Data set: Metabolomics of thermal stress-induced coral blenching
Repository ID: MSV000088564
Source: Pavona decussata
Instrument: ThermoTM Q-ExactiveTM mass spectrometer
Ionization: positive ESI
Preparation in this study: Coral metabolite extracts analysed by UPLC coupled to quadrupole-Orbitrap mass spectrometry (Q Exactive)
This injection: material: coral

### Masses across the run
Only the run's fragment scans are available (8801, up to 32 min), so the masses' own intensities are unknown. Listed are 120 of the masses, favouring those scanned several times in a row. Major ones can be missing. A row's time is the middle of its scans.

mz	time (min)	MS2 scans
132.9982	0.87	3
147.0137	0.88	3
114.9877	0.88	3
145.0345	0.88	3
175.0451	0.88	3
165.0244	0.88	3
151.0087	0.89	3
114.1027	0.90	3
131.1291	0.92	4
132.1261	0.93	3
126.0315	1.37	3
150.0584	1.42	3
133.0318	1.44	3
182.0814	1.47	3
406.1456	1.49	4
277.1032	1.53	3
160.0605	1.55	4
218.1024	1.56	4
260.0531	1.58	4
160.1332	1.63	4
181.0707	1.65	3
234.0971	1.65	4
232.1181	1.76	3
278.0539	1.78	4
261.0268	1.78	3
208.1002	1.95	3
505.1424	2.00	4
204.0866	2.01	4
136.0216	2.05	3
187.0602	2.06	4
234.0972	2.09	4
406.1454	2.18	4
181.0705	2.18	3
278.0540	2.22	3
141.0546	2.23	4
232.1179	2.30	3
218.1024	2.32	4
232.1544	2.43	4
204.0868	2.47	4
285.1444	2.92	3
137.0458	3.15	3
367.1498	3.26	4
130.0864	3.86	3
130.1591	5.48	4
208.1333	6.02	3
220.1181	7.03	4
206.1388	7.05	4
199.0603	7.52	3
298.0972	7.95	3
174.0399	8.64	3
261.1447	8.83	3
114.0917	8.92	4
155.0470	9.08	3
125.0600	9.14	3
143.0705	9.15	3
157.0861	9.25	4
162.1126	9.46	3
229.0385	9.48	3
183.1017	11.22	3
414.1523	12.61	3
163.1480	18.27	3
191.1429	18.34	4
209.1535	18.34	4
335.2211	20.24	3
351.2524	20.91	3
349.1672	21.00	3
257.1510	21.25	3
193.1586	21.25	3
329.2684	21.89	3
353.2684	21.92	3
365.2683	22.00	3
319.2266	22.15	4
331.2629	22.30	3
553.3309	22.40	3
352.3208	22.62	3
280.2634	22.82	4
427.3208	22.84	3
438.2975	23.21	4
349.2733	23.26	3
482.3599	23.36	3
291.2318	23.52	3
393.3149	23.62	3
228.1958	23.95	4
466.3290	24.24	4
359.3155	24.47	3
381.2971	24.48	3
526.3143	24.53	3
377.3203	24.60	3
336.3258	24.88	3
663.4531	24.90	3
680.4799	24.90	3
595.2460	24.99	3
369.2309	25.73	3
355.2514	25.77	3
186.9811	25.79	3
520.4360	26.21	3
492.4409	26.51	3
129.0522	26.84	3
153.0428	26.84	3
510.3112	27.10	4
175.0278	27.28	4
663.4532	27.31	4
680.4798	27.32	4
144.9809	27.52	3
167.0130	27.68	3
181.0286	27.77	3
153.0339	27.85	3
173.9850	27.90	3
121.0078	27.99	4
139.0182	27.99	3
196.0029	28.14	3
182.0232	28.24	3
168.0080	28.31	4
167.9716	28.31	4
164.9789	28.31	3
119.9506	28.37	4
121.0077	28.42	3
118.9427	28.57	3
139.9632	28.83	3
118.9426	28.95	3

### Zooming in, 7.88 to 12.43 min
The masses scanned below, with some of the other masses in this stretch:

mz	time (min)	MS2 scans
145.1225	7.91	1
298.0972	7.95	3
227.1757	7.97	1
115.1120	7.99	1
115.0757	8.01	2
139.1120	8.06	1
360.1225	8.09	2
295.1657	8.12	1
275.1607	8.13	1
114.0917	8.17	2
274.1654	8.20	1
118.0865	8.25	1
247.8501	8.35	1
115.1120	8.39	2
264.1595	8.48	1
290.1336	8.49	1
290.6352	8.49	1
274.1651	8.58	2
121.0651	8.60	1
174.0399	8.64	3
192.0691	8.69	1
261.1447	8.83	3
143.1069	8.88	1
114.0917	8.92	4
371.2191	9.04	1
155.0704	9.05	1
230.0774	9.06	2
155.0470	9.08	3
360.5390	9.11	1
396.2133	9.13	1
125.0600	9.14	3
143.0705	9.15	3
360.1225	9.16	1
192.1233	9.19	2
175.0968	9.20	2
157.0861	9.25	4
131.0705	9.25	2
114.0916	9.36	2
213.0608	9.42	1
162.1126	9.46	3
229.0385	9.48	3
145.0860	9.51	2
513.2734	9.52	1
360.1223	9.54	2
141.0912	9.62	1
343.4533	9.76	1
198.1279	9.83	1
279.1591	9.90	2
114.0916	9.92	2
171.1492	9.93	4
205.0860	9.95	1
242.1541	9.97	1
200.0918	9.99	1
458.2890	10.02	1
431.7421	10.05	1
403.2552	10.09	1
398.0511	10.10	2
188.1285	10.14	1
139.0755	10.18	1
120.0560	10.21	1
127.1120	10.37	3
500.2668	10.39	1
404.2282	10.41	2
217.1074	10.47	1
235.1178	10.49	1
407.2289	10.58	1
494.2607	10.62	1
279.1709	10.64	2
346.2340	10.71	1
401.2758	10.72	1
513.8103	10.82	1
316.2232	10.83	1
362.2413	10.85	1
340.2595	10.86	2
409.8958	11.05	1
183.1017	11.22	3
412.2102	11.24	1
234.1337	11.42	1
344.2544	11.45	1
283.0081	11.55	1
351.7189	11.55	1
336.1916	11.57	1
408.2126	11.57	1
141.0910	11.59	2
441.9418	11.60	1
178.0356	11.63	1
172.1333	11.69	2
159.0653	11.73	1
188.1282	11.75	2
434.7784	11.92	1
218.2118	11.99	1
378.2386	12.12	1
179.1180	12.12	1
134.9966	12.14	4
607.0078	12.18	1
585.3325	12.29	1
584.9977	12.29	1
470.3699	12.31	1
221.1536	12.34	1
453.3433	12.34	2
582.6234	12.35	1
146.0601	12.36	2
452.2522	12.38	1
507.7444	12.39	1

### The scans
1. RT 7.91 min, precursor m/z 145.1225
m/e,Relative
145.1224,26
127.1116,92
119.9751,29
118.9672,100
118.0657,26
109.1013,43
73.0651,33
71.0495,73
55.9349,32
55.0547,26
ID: C8H17O2+; most likely C8H16O2 as [M+H]+. No structure assigned.
Candidates for C8H16O2 [M+H]+, with the chance of each: 5-Hydroxy-4-octanone, CCCC(=O)C(O)CCC: 0.28; 3-hydroxy-2-methylheptan-4-one, CCCC(=O)C(O)C(C)C: 0.04; not listed: 0.68
Assigned peaks: 55.0547 C4H7+ loss of C4H10O2; 71.0495 C4H7O+ loss of C4H10O; 73.0651 C4H9O+ loss of C4H8O; 109.1013 C8H13+ loss of 2 H2O; 127.1116 C8H15O+ loss of H2O; 145.1224 precursor

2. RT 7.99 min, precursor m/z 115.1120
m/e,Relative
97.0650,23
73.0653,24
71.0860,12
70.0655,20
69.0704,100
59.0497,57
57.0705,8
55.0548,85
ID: Precursor loses C3H6 to 73.0653, C2H6O to 69.0704, C4H8 to 59.0497. Fragments with one fitting formula: 73.0653 C4H9O+, 71.0860 C5H11+, 70.0655 C4H8N+, 69.0704 C5H9+, 59.0497 C3H7O+, 57.0705 C4H9+, 55.0548 C4H7+. Possible markers: 70.0655 (proline immonium).

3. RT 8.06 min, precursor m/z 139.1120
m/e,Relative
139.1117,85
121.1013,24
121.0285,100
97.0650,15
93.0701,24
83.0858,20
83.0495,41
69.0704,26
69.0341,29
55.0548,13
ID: Ion formula C9H15O+; adduct and structure open.
Assigned peaks: 55.0548 C4H7+ loss of C5H8O; 69.0341 C4H5O+ loss of C5H10; 69.0704 C5H9+ loss of C4H6O; 83.0495 C5H7O+ loss of C4H8; 83.0858 C6H11+ loss of C3H4O; 93.0701 C7H9+ loss of C2H6O; 97.0650 C6H9O+ loss of C3H6; 121.1013 C9H13+ loss of H2O; 139.1117 precursor

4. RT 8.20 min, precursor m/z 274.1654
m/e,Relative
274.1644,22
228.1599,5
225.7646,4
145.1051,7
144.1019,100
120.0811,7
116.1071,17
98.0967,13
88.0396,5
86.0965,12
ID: Ranked ion formulas (unconfirmed): C13H24NO5+ 0.85. The first would be C13H23NO5 as [M+H]+. If C13H24NO5+: assigned product ions: 228.1599 C12H22NO3+, 144.1019 C7H14NO2+, 120.0811 C8H10N+, 116.1071 C6H14NO+, 98.0967 C6H12N+, 88.0396 C3H6NO2+, 86.0965 C5H12N+.

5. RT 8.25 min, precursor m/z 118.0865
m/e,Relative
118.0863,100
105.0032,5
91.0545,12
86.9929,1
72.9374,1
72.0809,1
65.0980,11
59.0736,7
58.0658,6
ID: Ion formula C5H12NO2+; adduct and structure open.

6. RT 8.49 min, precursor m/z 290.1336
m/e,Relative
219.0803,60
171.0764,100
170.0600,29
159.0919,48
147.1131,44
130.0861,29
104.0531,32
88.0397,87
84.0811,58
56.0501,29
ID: Fragments with one fitting formula: 171.0764 C7H11N2O3+, 159.0919 C10H11N2+, 147.1131 C6H15N2O2+, 130.0861 C6H12NO2+, 88.0397 C3H6NO2+, 84.0811 C5H10N+, 56.0501 C3H6N+. Possible markers: 159.0919 (tryptophan immonium), 84.0811 (lysine or pipecolate immonium).

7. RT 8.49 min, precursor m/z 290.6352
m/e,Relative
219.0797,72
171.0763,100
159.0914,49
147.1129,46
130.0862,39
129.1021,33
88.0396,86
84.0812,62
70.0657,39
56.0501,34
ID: Fragments with one fitting formula: 88.0396 C3H6NO2+, 84.0812 C5H10N+, 70.0657 C4H8N+, 56.0501 C3H6N+. Possible markers: 84.0812 (lysine or pipecolate immonium), 70.0657 (proline immonium).

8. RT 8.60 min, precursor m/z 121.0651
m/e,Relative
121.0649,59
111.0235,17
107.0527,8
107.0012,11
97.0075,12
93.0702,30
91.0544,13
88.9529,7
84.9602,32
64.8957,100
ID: Tentative composition C8H9O+. This spectrum alone may not be enough to confirm it. Much of the strong signal is not assigned to this ion.

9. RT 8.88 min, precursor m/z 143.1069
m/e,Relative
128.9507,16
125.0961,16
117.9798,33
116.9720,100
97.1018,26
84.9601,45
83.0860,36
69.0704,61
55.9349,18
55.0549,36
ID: C8H15O2+; most likely C8H14O2 as [M+H]+. No structure assigned. Much of the strong signal is not assigned to this ion.

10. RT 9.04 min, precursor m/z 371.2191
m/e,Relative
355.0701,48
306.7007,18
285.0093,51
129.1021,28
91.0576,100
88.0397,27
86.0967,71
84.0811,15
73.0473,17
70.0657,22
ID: Fragments with one fitting formula: 129.1021 C6H13N2O+, 88.0397 C3H6NO2+, 86.0967 C5H12N+, 84.0811 C5H10N+, 70.0657 C4H8N+. Possible markers: 86.0967 (leucine or isoleucine immonium), 70.0657 (proline immonium).

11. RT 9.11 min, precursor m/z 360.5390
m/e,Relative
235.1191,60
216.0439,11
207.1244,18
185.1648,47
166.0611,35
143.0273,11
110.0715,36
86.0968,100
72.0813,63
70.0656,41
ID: Fragments with one fitting formula: 110.0715 C5H8N3+, 86.0968 C5H12N+, 72.0813 C4H10N+, 70.0656 C4H8N+. Possible markers: 110.0715 (histidine immonium), 86.0968 (leucine or isoleucine immonium), 70.0656 (proline immonium).

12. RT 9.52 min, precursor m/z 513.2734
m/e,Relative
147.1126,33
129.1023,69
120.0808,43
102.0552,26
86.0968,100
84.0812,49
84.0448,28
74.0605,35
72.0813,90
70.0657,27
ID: Fragments with one fitting formula: 147.1126 C6H15N2O2+, 129.1023 C6H13N2O+, 120.0808 C8H10N+, 102.0552 C4H8NO2+, 86.0968 C5H12N+, 84.0812 C5H10N+, 84.0448 C4H6NO+, 74.0605 C3H8NO+, 72.0813 C4H10N+, 70.0657 C4H8N+. Possible markers: 120.0808 (phenylalanine immonium), 86.0968 (leucine or isoleucine immonium), 84.0812 (lysine or pipecolate immonium).

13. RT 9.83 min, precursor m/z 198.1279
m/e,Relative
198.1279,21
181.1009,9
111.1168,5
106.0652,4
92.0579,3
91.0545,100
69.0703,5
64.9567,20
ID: Ion formula C14H16N+; adduct and structure open. Likely class: Benzene and substituted derivatives.
Assigned peaks: 69.0703 C5H9+ loss of C9H7N; 91.0545 C7H7+ loss of C7H9N; 106.0652 C7H8N+ loss of C7H8; 181.1009 C14H13+ loss of NH3; 198.1279 precursor

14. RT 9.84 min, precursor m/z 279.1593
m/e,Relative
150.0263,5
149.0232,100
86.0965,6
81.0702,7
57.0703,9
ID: C16H23O4+; most likely C16H22O4 as [M+H]+. No structure assigned. Likely class: Benzene and substituted derivatives.
Assigned peaks: 57.0703 C4H9+; 81.0702 C6H9+ loss of C10H14O4; 149.0232 C8H5O3+ loss of C8H18O

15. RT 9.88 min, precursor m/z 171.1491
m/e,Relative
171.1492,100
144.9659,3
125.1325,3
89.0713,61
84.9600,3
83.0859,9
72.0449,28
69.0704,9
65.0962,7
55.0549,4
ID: [M+H]+ of C9H18N2O; best candidate, uncertain: 3-Cyclohexyl-1,1-dimethylurea, CN(C)C(=O)NC1CCCCC1.
Candidates for C9H18N2O [M+H]+, with the chance of each: 3-Cyclohexyl-1,1-dimethylurea, CN(C)C(=O)NC1CCCCC1: 0.61; not listed: 0.39
Assigned peaks: 55.0549 C4H7+ loss of C5H12N2O; 69.0704 C5H9+ loss of C4H10N2O; 72.0449 C3H6NO+ loss of C6H13N; 83.0859 C6H11+ loss of C3H8N2O; 89.0713 C3H9N2O+ loss of C6H10; 171.1492 precursor

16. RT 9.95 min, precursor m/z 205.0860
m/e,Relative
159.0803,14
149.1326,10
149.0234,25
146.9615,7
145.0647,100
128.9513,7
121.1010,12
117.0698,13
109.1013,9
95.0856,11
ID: Ion formula C12H13O3+; adduct and structure open.
Assigned peaks: 117.0698 C9H9+ loss of C3H4O3; 121.1010 C9H13+ loss of C3O3; 145.0647 C10H9O+ loss of C2H4O2; 149.0234 C8H5O3+ loss of C4H8; 159.0803 C11H11O+ loss of CH2O2

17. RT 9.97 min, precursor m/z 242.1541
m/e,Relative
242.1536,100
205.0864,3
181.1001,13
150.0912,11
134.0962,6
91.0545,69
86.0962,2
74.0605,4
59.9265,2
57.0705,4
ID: Ion formula C16H20NO+; adduct and structure open. Likely class: Benzene and substituted derivatives.
Assigned peaks: 57.0705 C4H9+ loss of C12H11NO; 74.0605 C3H8NO+ loss of C13H12; 91.0545 C7H7+ loss of C9H13NO; 134.0962 C9H12N+ loss of C7H8O; 150.0912 C9H12NO+ loss of C7H8; 242.1536 precursor

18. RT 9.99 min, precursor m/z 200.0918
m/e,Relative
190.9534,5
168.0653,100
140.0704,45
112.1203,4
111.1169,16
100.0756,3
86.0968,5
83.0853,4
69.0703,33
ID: Ion formula C9H14NO4+; adduct and structure open.
Assigned peaks: 69.0703 C5H9+ loss of C4H5NO4; 86.0968 C5H12N+ loss of C4H2O4; 140.0704 C7H10NO2+ loss of C2H4O2; 168.0653 C8H10NO3+ loss of CH4O

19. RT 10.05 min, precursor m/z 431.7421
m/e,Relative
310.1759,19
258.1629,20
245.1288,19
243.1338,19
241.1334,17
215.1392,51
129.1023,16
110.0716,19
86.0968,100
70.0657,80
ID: Fragments with one fitting formula: 129.1023 C6H13N2O+, 110.0716 C5H8N3+, 86.0968 C5H12N+, 70.0657 C4H8N+. Possible markers: 110.0716 (histidine immonium), 86.0968 (leucine or isoleucine immonium), 70.0657 (proline immonium).

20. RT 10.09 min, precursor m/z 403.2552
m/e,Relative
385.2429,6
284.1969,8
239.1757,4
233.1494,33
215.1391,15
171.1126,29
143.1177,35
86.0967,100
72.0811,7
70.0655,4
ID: C18H35N4O6+; most likely C18H34N4O6 as [M+H]+. No structure assigned. Likely class: Polypeptides.
Assigned peaks: 72.0811 C4H10N+; 86.0967 C5H12N+; 143.1177 C7H15N2O+; 171.1126 C8H15N2O2+; 215.1391 C10H19N2O3+ loss of C8H16N2O3; 233.1494 C10H21N2O4+ loss of C8H14N2O2; 284.1969 C14H26N3O3+ loss of C4H9NO3

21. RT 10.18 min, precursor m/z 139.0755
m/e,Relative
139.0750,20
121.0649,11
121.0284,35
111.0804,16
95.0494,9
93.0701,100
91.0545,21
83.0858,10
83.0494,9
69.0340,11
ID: Ion formula C8H11O2+; adduct and structure open.
Assigned peaks: 69.0340 C4H5O+ loss of C4H6O; 83.0494 C5H7O+ loss of C3H4O; 83.0858 C6H11+ loss of C2O2; 91.0545 C7H7+ loss of CH4O2; 93.0701 C7H9+ loss of CH2O2; 95.0494 C6H7O+ loss of C2H4O; 111.0804 C7H11O+ loss of CO; 121.0649 C8H9O+ loss of H2O; 139.0750 precursor

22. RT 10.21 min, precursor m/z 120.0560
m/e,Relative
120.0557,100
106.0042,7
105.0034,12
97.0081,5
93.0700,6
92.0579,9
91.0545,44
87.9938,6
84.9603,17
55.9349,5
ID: Fragments with one fitting formula: 91.0545 C7H7+. Possible markers: 91.0545 (benzyl or tropylium).

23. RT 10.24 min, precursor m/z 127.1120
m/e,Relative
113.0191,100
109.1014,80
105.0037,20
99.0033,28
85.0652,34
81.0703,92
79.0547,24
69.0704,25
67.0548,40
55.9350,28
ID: C8H15O+; most likely C8H14O as [M+H]+. No structure assigned.
Candidates for C8H14O [M+H]+, with the chance of each: Oct-1-en-3-one, C=CC(=O)CCCCC: 0.25; 5-methylhept-4-enal, CCC(C)=CCCC=O: 0.04; not listed: 0.71
Assigned peaks: 67.0548 C5H7+ loss of C3H8O; 69.0704 C5H9+ loss of C3H6O; 79.0547 C6H7+; 81.0703 C6H9+ loss of C2H6O; 85.0652 C5H9O+ loss of C3H6; 109.1014 C8H13+ loss of H2O

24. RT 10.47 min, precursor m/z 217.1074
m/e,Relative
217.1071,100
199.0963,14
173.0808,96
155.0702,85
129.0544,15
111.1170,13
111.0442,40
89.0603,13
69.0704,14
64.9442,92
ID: Tentatively Lactone G (AA-DEG), O=C1CCCCC(=O)OCCOCCO1 or a related isomer (C10H16O5, [M+H]+).
Candidates, with the chance of each: Lactone G (AA-DEG), O=C1CCCCC(=O)OCCOCCO1 as [M+H]+: 0.32; bis(2-hydroxyethyl) hexanedioate, O=C(CCCCC(=O)OCCO)OCCO as [M+H-H2O]+: 0.07; 6-[2-(2-hydroxyethoxy)ethoxy]-6-oxohexanoic acid, O=C(O)CCCCC(=O)OCCOCCO as [M+H-H2O]+: 0.06; not listed: 0.55
Assigned peaks: 69.0704 C5H9+ loss of C5H8O5; 89.0603 C4H9O2+ loss of C6H8O3; 111.0442 C6H7O2+ loss of C4H10O3; 111.1170 C8H15+ loss of C2H2O5; 129.0544 C6H9O3+ loss of C4H8O2; 155.0702 C8H11O3+ loss of C2H6O2; 173.0808 C8H13O4+ loss of C2H4O; 199.0963 C10H15O4+ loss of H2O; 217.1071 precursor

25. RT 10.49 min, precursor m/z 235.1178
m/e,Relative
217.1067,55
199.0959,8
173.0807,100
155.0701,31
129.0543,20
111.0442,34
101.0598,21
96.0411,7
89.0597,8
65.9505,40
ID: [M+H]+ of C10H18O6; best candidate, uncertain: 6-[2-(2-hydroxyethoxy)ethoxy]-6-oxohexanoic acid, O=C(O)CCCCC(=O)OCCOCCO. Likely class: Hydroxy acids and derivatives.
Candidates for C10H18O6 [M+H]+, with the chance of each: 6-[2-(2-hydroxyethoxy)ethoxy]-6-oxohexanoic acid, O=C(O)CCCCC(=O)OCCOCCO: 0.51; bis(2-hydroxyethyl) hexanedioate, O=C(CCCCC(=O)OCCO)OCCO: 0.18; not listed: 0.31
Assigned peaks: 89.0597 C4H9O2+ loss of C6H10O4; 101.0598 C5H9O2+ loss of C5H10O4; 111.0442 C6H7O2+; 129.0543 C6H9O3+ loss of C4H10O3; 155.0701 C8H11O3+; 173.0807 C8H13O4+ loss of C2H6O2; 199.0959 C10H15O4+ loss of 2 H2O; 217.1067 C10H17O5+ loss of H2O

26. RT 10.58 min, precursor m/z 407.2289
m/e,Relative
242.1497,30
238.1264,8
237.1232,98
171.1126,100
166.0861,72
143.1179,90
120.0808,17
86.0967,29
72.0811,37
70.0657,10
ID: C20H31N4O5+; most likely C20H30N4O5 as [M+H]+. No structure assigned. Likely class: Polypeptides.
Assigned peaks: 70.0657 C4H8N+; 72.0811 C4H10N+; 86.0967 C5H12N+; 120.0808 C8H10N+; 143.1179 C7H15N2O+; 166.0861 C9H12NO2+; 171.1126 C8H15N2O2+; 237.1232 C12H17N2O3+ loss of C8H14N2O2; 242.1497 C11H20N3O3+ loss of C9H11NO2

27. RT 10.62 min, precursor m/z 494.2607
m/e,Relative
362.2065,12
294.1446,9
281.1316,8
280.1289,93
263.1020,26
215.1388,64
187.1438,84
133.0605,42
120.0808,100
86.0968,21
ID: C23H36N5O7+; most likely C23H35N5O7 as [M+H]+. No structure assigned.
Assigned peaks: 86.0968 C5H12N+; 120.0808 C8H10N+; 133.0605 C4H9N2O3+; 187.1438 C9H19N2O2+; 215.1388 C10H19N2O3+; 263.1020 C11H13N5O3+•; 280.1289 C13H18N3O4+; 294.1446 C14H20N3O4+

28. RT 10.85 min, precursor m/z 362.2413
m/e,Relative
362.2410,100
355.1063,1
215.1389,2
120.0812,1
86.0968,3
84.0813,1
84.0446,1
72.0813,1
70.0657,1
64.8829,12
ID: Ion formula C18H33N3NaO3+; adduct and structure open. Another ion of the same compound would help confirm this.

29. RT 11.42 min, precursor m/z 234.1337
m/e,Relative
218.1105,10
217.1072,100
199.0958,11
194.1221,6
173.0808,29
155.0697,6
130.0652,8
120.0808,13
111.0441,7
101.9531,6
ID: [M+NH4]+ of C10H16O5, probably Lactone G (AA-DEG), O=C1CCCCC(=O)OCCOCCO1.
Candidates for C10H16O5 [M+NH4]+, with the chance of each: Lactone G (AA-DEG), O=C1CCCCC(=O)OCCOCCO1: 0.89; not listed: 0.11
Assigned peaks: 111.0441 C6H7O2+; 155.0697 C8H11O3+; 173.0808 C8H13O4+ loss of C2H7NO; 217.1072 C10H17O5+ loss of NH3

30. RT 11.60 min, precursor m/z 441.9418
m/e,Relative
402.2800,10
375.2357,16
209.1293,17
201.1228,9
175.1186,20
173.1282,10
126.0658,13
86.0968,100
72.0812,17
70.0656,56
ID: Fragments with one fitting formula: 126.0658 C5H8N3O+, 86.0968 C5H12N+, 72.0812 C4H10N+, 70.0656 C4H8N+. Possible markers: 86.0968 (leucine or isoleucine immonium), 70.0656 (proline immonium).

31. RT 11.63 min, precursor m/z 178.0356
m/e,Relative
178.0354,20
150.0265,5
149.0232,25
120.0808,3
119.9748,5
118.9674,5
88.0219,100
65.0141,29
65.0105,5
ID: Tentative composition C6H12NOS2+.
Assigned peaks: 88.0219 C3H6NS+ loss of C3H6OS; 178.0354 precursor

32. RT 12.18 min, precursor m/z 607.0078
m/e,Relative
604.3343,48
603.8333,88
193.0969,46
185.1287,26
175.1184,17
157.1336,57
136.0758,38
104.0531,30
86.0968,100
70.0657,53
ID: Fragments with one fitting formula: 157.1336 C8H17N2O+, 136.0758 C8H10NO+, 86.0968 C5H12N+, 70.0657 C4H8N+. Possible markers: 136.0758 (tyrosine immonium), 86.0968 (leucine or isoleucine immonium), 70.0657 (proline immonium).

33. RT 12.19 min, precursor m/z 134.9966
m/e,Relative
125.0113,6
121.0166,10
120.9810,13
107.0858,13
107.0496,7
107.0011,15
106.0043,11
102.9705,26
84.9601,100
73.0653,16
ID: Reads as metal adduct ion.

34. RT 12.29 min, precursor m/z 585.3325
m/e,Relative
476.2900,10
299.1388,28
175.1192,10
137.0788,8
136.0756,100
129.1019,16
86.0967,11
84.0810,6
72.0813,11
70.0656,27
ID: Fragments with one fitting formula: 136.0756 C8H10NO+, 86.0967 C5H12N+, 84.0810 C5H10N+, 72.0813 C4H10N+, 70.0656 C4H8N+. Possible markers: 136.0756 (tyrosine immonium), 70.0656 (proline immonium).

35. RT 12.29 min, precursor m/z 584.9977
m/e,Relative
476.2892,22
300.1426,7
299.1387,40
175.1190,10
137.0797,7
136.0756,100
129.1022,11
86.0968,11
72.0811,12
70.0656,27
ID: Fragments with one fitting formula: 136.0756 C8H10NO+, 129.1022 C6H13N2O+, 86.0968 C5H12N+, 72.0811 C4H10N+, 70.0656 C4H8N+. Possible markers: 136.0756 (tyrosine immonium), 70.0656 (proline immonium).

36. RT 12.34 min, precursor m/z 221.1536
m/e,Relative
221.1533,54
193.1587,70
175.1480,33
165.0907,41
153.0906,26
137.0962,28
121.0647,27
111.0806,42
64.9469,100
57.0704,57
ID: C14H21O2+; most likely C14H20O2 as [M+H]+. No structure assigned.
Assigned peaks: 57.0704 C4H9+ loss of C10H12O2; 111.0806 C7H11O+ loss of C7H10O; 121.0647 C8H9O+ loss of C6H12O; 137.0962 C9H13O+ loss of C5H8O; 153.0906 C9H13O2+ loss of C5H8; 165.0907 C10H13O2+ loss of C4H8; 175.1480 C13H19+ loss of CH2O2; 193.1587 C13H21O+ loss of CO; 221.1533 precursor

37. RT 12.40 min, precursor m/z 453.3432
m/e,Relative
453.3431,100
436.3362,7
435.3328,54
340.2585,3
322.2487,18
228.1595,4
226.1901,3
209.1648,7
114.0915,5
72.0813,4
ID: [M+H]+ of C24H44N4O4; best candidate, uncertain: O=C1CCCCCNC(=O)CCCCCNC(=O)CCCCCNC(=O)CCCCCN1. Likely class: Lactams.
Candidates for C24H44N4O4 [M+H]+, with the chance of each: O=C1CCCCCNC(=O)CCCCCNC(=O)CCCCCNC(=O)CCCCCN1: 0.65; not listed: 0.35
Assigned peaks: 72.0813 C4H10N+; 114.0915 C6H12NO+; 209.1648 C12H21N2O+; 228.1595 C12H22NO3+; 322.2487 C18H32N3O2+ loss of C6H13NO2; 435.3328 C24H43N4O3+ loss of H2O; 453.3431 precursor

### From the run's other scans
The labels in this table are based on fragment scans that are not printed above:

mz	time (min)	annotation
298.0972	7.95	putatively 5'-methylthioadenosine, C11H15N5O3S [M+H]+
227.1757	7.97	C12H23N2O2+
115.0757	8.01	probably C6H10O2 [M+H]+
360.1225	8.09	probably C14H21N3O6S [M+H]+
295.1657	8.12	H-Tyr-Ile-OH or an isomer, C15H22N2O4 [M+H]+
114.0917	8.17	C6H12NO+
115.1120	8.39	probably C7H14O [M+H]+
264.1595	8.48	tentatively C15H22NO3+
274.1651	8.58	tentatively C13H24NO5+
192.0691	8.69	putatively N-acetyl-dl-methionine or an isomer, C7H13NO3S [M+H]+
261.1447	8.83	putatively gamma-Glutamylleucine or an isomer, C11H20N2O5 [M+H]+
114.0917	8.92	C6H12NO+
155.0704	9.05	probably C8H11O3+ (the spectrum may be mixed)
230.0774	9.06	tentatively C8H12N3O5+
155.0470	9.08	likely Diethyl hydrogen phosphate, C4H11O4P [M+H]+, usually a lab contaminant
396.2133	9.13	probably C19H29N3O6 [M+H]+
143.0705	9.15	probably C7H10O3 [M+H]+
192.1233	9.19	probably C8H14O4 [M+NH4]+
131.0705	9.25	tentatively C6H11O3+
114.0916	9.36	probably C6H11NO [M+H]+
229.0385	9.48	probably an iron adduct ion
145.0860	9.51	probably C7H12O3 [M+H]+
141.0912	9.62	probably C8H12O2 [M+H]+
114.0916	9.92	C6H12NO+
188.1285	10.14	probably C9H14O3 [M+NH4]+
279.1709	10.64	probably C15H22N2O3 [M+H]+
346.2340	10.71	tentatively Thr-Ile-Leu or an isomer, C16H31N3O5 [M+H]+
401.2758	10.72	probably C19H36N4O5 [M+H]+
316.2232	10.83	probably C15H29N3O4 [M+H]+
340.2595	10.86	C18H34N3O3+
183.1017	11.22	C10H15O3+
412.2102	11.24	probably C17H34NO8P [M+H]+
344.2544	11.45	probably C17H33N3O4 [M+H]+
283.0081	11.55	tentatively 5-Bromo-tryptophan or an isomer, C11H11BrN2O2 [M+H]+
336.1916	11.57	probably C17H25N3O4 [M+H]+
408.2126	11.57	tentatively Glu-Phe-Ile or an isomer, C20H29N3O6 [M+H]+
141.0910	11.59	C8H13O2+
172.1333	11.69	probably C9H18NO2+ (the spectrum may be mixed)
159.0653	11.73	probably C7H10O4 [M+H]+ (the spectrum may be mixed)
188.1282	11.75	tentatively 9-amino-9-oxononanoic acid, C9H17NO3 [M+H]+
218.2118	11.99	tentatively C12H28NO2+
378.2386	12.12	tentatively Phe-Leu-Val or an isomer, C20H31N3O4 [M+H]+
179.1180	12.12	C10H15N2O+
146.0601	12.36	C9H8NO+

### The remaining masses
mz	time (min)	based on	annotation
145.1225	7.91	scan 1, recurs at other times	probably C8H16O2 [M+H]+ (perhaps background, or a peak's tail)
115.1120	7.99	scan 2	no label
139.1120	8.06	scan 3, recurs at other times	C9H15O+ (perhaps background, or a peak's tail)
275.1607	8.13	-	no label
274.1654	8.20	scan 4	no label
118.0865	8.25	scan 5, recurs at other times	probably C5H12NO2+ (perhaps background, or a peak's tail)
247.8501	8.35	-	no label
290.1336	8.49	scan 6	no label
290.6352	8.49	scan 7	no label
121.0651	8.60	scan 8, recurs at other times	tentatively C8H9O+ (the spectrum may be mixed) (perhaps background, or a peak's tail)
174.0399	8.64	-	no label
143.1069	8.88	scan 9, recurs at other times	probably C8H14O2 [M+H]+ (the spectrum may be mixed) (perhaps background, or a peak's tail)
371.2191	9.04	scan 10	no label
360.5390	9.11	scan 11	no label
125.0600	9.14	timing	probably [M+H-H2O]+ of the molecule that gives 143.0705 (C7H10O3)
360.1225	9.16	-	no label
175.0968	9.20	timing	probably [M+H]+ of the molecule that gives 192.1233 (C8H14O4)
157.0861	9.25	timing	probably [M+H-H2O]+ of the molecule that gives 192.1233 (C8H14O4)
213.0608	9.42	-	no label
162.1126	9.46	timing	probably [M+NH4]+ of the molecule that gives 145.0860 (C7H12O3)
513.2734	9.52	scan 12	no label
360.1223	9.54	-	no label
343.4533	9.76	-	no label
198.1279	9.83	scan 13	C14H16N+
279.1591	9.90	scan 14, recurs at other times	probably C16H22O4 [M+H]+ (perhaps background, or a peak's tail)
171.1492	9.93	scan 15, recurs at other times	tentatively 3-Cyclohexyl-1,1-dimethylurea, C9H18N2O [M+H]+ (perhaps background, or a peak's tail)
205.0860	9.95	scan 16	C12H13O3+
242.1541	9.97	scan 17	C16H20NO+
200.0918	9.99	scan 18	C9H14NO4+
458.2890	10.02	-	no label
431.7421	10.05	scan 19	no label
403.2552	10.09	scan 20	probably C18H34N4O6 [M+H]+
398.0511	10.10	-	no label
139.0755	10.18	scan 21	C8H11O2+
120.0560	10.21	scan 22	no label
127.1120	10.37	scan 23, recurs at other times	probably C8H14O [M+H]+ (perhaps background, or a peak's tail)
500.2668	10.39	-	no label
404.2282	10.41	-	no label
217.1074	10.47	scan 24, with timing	tentatively Lactone G (AA-DEG) or an isomer, C10H16O5 [M+H]+, usually a lab contaminant, though it may just be [M+H-H2O]+ of the molecule that gives 235.1178 (C10H18O6), usually a lab contaminant
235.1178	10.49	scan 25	tentatively 6-[2-(2-hydroxyethoxy)ethoxy]-6-oxohexanoic acid, C10H18O6 [M+H]+, usually a lab contaminant
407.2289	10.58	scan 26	probably C20H30N4O5 [M+H]+
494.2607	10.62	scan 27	probably C23H35N5O7 [M+H]+
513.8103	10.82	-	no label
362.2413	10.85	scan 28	probably C18H33N3NaO3+
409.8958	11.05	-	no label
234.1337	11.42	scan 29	likely Lactone G (AA-DEG), C10H16O5 [M+NH4]+, usually a lab contaminant
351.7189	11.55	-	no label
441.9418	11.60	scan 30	no label
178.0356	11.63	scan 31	tentatively C6H12NOS2+
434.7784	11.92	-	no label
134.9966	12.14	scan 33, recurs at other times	probably a metal adduct ion (perhaps background, or a peak's tail)
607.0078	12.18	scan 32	no label
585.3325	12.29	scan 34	no label
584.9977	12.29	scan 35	no label
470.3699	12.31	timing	probably [M+NH4]+ of the molecule that gives 453.3433 (tentatively O=C1CCCCCNC(=O)CCCCCNC(=O)CCCCCNC(=O)CCCCCN1), usually a lab contaminant
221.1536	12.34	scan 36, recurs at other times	probably C14H20O2 [M+H]+ (perhaps background, or a peak's tail)
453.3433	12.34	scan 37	tentatively O=C1CCCCCNC(=O)CCCCCNC(=O)CCCCCNC(=O)CCCCCN1, C24H44N4O4 [M+H]+, usually a lab contaminant
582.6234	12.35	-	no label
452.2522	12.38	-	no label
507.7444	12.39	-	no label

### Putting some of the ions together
- At 9.15 min, 2 masses probably come from one molecule, C7H10O3: 143.0705 [M+H]+ and 125.0600 [M+H-H2O]+.
- At 9.19 min, 3 masses probably come from one molecule, C8H14O4: 192.1233 [M+NH4]+, 175.0968 [M+H]+ and 157.0861 [M+H-H2O]+.
- At 9.51 min, 2 masses probably come from one molecule, C7H12O3: 145.0860 [M+H]+ and 162.1126 [M+NH4]+.
- At 12.34 min, 2 masses probably come from one molecule, tentatively O=C1CCCCCNC(=O)CCCCCNC(=O)CCCCCNC(=O)CCCCCN1 (C24H44N4O4), usually a lab contaminant: 453.3433 [M+H]+ and 470.3699 [M+NH4]+.